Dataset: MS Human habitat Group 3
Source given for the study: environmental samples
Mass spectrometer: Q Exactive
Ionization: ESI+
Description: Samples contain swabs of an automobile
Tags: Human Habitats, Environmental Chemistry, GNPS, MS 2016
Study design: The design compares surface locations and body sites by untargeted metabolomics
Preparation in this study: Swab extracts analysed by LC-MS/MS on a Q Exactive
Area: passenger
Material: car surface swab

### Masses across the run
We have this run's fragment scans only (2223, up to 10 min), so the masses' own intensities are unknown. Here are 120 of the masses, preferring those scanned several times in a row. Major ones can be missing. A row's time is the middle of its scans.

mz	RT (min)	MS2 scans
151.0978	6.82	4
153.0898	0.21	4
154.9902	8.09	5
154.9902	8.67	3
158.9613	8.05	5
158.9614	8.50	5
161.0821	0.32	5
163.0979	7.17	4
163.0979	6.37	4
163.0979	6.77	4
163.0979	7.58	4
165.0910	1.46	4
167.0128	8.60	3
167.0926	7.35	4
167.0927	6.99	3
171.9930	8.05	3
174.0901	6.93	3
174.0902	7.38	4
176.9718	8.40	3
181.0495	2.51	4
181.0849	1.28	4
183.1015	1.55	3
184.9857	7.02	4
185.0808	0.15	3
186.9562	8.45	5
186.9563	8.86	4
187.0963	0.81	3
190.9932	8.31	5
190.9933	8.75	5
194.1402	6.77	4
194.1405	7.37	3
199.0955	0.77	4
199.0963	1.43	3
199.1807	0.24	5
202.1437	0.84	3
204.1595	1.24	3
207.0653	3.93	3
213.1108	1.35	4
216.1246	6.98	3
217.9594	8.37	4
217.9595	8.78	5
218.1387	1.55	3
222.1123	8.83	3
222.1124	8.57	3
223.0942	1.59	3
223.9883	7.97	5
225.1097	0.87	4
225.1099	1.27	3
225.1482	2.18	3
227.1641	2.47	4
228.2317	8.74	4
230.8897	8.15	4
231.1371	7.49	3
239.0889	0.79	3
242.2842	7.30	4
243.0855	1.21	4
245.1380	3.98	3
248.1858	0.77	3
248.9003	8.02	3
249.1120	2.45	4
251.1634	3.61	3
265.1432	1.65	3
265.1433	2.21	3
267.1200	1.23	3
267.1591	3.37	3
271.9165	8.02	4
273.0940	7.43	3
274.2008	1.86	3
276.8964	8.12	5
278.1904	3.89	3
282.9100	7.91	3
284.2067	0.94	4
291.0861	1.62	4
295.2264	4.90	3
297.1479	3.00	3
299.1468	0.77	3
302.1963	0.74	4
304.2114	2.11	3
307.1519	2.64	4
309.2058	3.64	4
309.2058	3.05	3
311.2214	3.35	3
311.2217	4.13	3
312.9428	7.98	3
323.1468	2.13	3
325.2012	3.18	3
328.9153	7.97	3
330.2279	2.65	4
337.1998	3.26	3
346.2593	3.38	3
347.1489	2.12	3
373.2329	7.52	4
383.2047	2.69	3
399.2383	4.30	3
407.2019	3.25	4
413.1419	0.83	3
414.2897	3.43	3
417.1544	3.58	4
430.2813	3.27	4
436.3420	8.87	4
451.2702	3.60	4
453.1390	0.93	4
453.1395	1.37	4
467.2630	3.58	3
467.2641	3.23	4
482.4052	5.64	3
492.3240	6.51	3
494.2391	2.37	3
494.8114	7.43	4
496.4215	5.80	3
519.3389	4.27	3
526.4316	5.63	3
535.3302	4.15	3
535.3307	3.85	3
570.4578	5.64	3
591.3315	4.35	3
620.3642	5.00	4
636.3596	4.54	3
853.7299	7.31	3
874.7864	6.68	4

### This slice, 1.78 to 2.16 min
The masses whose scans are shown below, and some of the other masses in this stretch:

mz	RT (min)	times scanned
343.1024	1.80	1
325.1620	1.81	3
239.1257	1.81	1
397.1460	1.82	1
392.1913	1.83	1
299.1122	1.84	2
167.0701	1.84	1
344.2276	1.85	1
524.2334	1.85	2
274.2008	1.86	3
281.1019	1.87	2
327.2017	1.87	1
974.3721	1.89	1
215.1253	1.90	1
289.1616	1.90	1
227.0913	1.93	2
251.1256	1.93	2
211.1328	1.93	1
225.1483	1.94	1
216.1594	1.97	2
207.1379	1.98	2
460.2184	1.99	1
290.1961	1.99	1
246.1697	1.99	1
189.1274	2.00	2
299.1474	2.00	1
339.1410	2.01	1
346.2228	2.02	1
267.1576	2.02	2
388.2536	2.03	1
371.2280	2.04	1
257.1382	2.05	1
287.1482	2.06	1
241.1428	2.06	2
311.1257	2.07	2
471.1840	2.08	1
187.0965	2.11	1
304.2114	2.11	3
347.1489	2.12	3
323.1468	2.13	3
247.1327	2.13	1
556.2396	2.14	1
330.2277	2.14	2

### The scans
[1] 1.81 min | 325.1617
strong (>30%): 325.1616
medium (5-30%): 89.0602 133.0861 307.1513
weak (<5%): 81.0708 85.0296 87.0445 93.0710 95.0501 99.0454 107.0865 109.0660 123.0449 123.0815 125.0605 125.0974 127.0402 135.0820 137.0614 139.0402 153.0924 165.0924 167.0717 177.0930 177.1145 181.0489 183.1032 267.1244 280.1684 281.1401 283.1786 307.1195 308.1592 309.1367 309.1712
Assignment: Likely formula C15H26O6 ([M+Na]+, ion C15H26NaO6+). Confidence 0.80.
Annotated peaks: 325.1616 precursor; 307.1513 C15H24NaO5+ loss of H2O; 139.0402 C7H7O3+; 133.0861 C6H13O3+; 125.0605 C7H9O2+; 123.0449 C7H7O2+; 95.0501 C6H7O+; 93.0710 C7H9+; 89.0602 C4H9O2+; 87.0445 C4H7O2+; 85.0296 C4H5O2+; 81.0708 C6H9+

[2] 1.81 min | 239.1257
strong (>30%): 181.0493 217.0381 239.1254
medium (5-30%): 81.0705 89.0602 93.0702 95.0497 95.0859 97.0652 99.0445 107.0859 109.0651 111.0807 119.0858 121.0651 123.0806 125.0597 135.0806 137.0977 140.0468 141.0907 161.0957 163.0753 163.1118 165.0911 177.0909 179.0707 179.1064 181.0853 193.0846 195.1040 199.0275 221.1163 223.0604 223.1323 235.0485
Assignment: Best ion formula, uncertain: C11H20NaO4+. This spectrum alone may not be enough to confirm it. Confidence 0.66.
Annotated peaks: 239.1254 precursor; 193.0846 C9H14NaO3+ loss of C2H6O; 179.1064 C11H15O2+; 165.0911 C10H13O2+; 163.1118 C11H15O+; 161.0957 C11H13O+; 141.0907 C8H13O2+ loss of C3H7NaO2; 125.0597 C7H9O2+; 121.0651 C8H9O+; 119.0858 C9H11+; 111.0807 C7H11O+; 109.0651 C7H9O+; 107.0859 C8H11+; 99.0445 C5H7O2+; 97.0652 C6H9O+; 95.0859 C7H11+; 95.0497 C6H7O+; 93.0702 C7H9+; 89.0602 C4H9O2+; 81.0705 C6H9+

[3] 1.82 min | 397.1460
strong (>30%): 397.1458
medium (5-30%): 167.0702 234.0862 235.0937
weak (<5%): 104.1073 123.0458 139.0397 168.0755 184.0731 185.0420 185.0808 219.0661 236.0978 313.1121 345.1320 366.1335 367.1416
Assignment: Likely formula C17H26O9 ([M+Na]+, ion C17H26NaO9+). Confidence 0.78.
Structure candidates for C17H26O9 [M+Na]+, most likely first: Dihydrosyringin, COc1cc(CCCO)cc(OC)c1OC1OC(CO)C(O)C(O)C1O, p=25%; other, p=75%
Annotated peaks: 397.1458 precursor; 235.0937 C11H16NaO4+; 234.0862 C11H15NaO4+•; 185.0808 C9H13O4+; 185.0420 C6H10NaO5+; 167.0702 C9H11O3+; 139.0397 C7H7O3+

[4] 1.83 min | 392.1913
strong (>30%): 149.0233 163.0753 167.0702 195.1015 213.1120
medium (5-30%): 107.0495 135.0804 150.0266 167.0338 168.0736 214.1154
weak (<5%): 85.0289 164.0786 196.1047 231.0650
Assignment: Comes out with scan 3, and the two masses fit one molecule, C17H26O9, as [M+Na]+ there and [M+NH4]+ here. Tentatively Dihydrosyringin, COc1cc(CCCO)cc(OC)c1OC1OC(CO)C(O)C(O)C1O or a related isomer (C17H26O9, [M+NH4]+). Confidence 0.62. Likely class: Organooxygen compounds.
Annotated peaks: 213.1120 C11H17O4+; 195.1015 C11H15O3+; 167.0702 C9H11O3+; 167.0338 C8H7O4+; 163.0753 C10H11O2+; 149.0233 C8H5O3+; 107.0495 C7H7O+

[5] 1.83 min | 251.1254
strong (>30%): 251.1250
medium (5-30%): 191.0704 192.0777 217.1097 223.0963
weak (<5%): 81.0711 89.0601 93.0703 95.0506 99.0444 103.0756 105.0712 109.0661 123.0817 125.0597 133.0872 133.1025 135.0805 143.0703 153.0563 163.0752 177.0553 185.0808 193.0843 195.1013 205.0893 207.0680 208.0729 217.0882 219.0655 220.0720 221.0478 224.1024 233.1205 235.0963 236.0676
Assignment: Likely formula C12H20O4 ([M+Na]+, ion C12H20NaO4+).

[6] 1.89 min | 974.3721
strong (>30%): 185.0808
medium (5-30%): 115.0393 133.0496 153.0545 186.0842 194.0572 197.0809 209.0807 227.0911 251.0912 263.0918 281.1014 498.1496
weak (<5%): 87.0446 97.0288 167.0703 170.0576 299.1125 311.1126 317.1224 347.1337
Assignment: Best ion formula, uncertain: C40H64NO26+. Confidence 0.67.
Annotated peaks: 498.1496 C36H20NO2+; 347.1337 C15H23O9+; 299.1125 C14H19O7+; 263.0918 C14H15O5+; 251.0912 C13H15O5+; 227.0911 C11H15O5+; 209.0807 C11H13O4+; 197.0809 C10H13O4+; 185.0808 C9H13O4+; 167.0703 C9H11O3+; 153.0545 C8H9O3+; 133.0496 C5H9O4+; 115.0393 C5H7O3+; 97.0288 C5H5O2+

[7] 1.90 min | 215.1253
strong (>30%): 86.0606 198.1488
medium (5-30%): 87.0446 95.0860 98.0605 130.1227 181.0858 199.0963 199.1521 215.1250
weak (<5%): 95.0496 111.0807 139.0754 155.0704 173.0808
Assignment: Best ion formula, uncertain: C9H20NaO4+. This ion alone may not settle the call. Some main peaks are unassigned, so the spectrum may be mixed.

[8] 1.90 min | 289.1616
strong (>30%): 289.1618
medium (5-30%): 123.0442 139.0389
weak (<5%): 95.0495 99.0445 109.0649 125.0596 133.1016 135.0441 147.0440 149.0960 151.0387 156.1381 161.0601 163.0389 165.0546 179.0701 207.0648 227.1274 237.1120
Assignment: Best ion formula, uncertain: C12H26NaO6+. This ion alone may not settle the call.

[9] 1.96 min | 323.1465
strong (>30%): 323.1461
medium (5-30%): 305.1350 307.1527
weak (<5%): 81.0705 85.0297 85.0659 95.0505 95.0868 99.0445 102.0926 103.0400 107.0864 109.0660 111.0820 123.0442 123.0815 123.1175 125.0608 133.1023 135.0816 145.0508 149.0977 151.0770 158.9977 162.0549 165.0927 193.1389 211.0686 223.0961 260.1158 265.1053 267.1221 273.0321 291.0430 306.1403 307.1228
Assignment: Best ion formula, uncertain: C15H24NaO6+.

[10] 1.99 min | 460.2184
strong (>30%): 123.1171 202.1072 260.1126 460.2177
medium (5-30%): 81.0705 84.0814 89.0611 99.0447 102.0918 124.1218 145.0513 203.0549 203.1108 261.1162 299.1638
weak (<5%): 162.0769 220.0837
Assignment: Best ion formula, uncertain: C21H34NO10+. Confidence 0.58.
Structure candidates for C21H33NO10 [M+H]+, most likely first: CC1(C)CC(OC(=O)CCC(=O)O)CC(C)(C)N1CCOC(=O)CCC(=O)OCC(=O)O (in silico), p=11%; other, p=89%
Annotated peaks: 460.2177 precursor; 299.1638 C19H23O3+; 260.1126 C11H18NO6+; 203.0549 C8H11O6+; 202.1072 C9H16NO4+; 162.0769 C6H12NO4+; 123.1171 C9H15+; 102.0918 C5H12NO+; 99.0447 C5H7O2+; 84.0814 C5H10N+; 81.0705 C6H9+

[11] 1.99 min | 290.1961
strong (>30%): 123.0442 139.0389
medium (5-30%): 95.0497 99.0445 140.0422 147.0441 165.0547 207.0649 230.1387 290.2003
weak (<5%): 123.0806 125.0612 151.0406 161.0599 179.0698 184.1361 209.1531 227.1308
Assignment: Best ion formula, uncertain: C14H28NO5+. This scan alone may not settle the call. Confidence 0.70.
Annotated peaks: 230.1387 C11H20NO4+ loss of C3H8O; 209.1531 C13H21O2+; 147.0441 C9H7O2+; 139.0389 C7H7O3+; 123.0442 C7H7O2+; 99.0445 C5H7O2+; 95.0497 C6H7O+

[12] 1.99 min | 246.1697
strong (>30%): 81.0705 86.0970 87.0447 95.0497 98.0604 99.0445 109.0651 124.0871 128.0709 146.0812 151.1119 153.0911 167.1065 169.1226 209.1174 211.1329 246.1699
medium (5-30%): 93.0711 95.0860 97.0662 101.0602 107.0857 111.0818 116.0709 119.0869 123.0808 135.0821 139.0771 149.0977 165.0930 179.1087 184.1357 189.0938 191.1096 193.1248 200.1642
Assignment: Elutes with scan 5, and together they fit one molecule, C12H20O4, as [M+Na]+ there and [M+NH4]+ here. That would make the ion C12H24NO4+.
Annotated peaks: 246.1699 precursor; 211.1329 C12H19O3+ loss of H2O + NH3; 200.1642 C11H22NO2+ loss of CH2O2; 169.1226 C10H17O2+ loss of C2H7NO2; 167.1065 C10H15O2+; 153.0911 C9H13O2+; 151.1119 C10H15O+; 146.0812 C6H12NO3+; 128.0709 C6H10NO2+; 116.0709 C5H10NO2+; 109.0651 C7H9O+; 107.0857 C8H11+; 101.0602 C5H9O2+; 99.0445 C5H7O2+; 98.0604 C5H8NO+; 95.0860 C7H11+; 95.0497 C6H7O+; 93.0711 C7H9+; 87.0447 C4H7O2+; 86.0970 C5H12N+; 81.0705 C6H9+

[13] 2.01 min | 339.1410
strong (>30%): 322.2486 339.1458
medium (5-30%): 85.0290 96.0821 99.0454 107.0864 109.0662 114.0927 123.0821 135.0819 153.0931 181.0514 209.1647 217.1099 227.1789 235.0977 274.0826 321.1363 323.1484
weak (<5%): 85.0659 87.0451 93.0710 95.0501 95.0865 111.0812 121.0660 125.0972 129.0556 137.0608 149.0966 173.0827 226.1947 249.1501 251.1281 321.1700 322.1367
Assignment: By mass alone: 173.0827 C9H9N4+, 149.0966 C10H13O+, 111.0812 C7H11O+, 107.0864 C8H11+, 85.0290 C4H5O2+.

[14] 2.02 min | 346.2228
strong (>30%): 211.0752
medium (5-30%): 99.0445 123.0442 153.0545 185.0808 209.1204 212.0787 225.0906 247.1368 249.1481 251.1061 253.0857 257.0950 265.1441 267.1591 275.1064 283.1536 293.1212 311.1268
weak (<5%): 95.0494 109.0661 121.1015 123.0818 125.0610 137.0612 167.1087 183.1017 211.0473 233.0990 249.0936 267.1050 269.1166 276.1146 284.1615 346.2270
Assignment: By mass alone: 123.0442 C7H7O2+, 99.0445 C5H7O2+.

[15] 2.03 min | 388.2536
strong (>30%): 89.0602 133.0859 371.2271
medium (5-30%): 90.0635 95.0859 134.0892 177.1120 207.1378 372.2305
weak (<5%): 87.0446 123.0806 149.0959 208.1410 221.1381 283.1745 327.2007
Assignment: [M+NH4]+ of C16H34O9, probably Octaethylene glycol, OCCOCCOCCOCCOCCOCCOCCOCCO. Confidence 0.89. Likely class: Organooxygen compounds.
Structure candidates for C16H34O9 [M+NH4]+, most likely first: Octaethylene glycol, OCCOCCOCCOCCOCCOCCOCCOCCO, p=89%; other, p=11%
Annotated peaks: 371.2271 C16H35O9+ loss of NH3; 207.1378 C13H19O2+; 177.1120 C8H17O4+; 149.0959 C10H13O+; 133.0859 C6H13O3+; 95.0859 C7H11+; 89.0602 C4H9O2+

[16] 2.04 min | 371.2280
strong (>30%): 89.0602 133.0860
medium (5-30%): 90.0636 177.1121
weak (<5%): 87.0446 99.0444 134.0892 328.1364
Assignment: Comes out with scan 15, and the two masses fit one molecule, C16H34O9, as [M+NH4]+ there and [M+H]+ here. Best structure, with high confidence: Octaethylene glycol, OCCOCCOCCOCCOCCOCCOCCOCCO (C16H34O9, [M+H]+). Confidence 0.91. Likely class: Organooxygen compounds.
Structure candidates for C16H34O9 [M+H]+, most likely first: Octaethylene glycol, OCCOCCOCCOCCOCCOCCOCCOCCO, p=91%; other, p=9%
Annotated peaks: 177.1121 C8H17O4+; 133.0860 C6H13O3+; 89.0602 C4H9O2+; 87.0446 C4H7O2+

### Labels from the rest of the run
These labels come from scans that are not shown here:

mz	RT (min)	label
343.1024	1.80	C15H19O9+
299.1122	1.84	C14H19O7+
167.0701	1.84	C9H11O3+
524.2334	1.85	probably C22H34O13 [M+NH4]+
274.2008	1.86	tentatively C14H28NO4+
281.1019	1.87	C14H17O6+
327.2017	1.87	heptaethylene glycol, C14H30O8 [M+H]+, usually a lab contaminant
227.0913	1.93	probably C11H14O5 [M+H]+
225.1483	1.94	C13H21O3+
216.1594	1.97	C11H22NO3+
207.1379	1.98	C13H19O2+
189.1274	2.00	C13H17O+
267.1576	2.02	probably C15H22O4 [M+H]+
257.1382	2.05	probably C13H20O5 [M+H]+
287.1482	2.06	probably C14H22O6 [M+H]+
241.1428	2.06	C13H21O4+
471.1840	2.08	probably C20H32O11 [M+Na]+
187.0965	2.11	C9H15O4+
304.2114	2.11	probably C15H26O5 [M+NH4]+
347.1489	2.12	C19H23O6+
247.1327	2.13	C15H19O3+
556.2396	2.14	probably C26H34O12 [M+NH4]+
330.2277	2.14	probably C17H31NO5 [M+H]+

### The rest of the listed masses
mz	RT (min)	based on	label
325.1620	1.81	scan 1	probably C15H26O6 [M+Na]+
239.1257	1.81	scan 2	tentatively C11H20NaO4+
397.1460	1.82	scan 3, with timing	probably [M+Na]+ of the molecule that gives 392.1913 (tentatively Dihydrosyringin or an isomer)
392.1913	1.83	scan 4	tentatively Dihydrosyringin or an isomer, C17H26O9 [M+NH4]+
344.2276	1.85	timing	probably [M+NH4]+ of the molecule that gives 327.2017 (heptaethylene glycol), usually a lab contaminant
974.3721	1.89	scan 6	tentatively C40H64NO26+
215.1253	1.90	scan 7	tentatively C9H20NaO4+ (the spectrum may be mixed)
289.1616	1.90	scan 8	tentatively C12H26NaO6+
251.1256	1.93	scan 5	probably C12H20O4 [M+Na]+
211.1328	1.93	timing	probably [M+H-H2O]+ of the molecule that gives 251.1256 (C12H20O4)
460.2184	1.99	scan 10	tentatively C21H34NO10+
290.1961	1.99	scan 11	tentatively C14H28NO5+
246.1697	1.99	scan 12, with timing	probably [M+NH4]+ of the molecule that gives 251.1256 (C12H20O4)
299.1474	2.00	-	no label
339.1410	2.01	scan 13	no label
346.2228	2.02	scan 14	no label
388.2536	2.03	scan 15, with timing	probably [M+NH4]+ of the molecule that gives 371.2280 (Octaethylene glycol), usually a lab contaminant
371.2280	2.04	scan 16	Octaethylene glycol, C16H34O9 [M+H]+, usually a lab contaminant
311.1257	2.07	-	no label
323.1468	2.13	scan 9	tentatively C15H24NaO6+

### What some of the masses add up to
- At 1.83 min, 2 masses probably come from one molecule, tentatively Dihydrosyringin or an isomer (C17H26O9): 392.1913 [M+NH4]+ and 397.1460 [M+Na]+.
- At 1.87 min, 2 masses probably come from one molecule, heptaethylene glycol (C14H30O8), usually a lab contaminant: 327.2017 [M+H]+ and 344.2276 [M+NH4]+.
- At 1.93 min, 3 masses probably come from one molecule, C12H20O4: 251.1256 [M+Na]+, 246.1697 [M+NH4]+ and 211.1328 [M+H-H2O]+.
- At 2.04 min, 2 masses probably come from one molecule, Octaethylene glycol (C16H34O9), usually a lab contaminant: 371.2280 [M+H]+ and 388.2536 [M+NH4]+.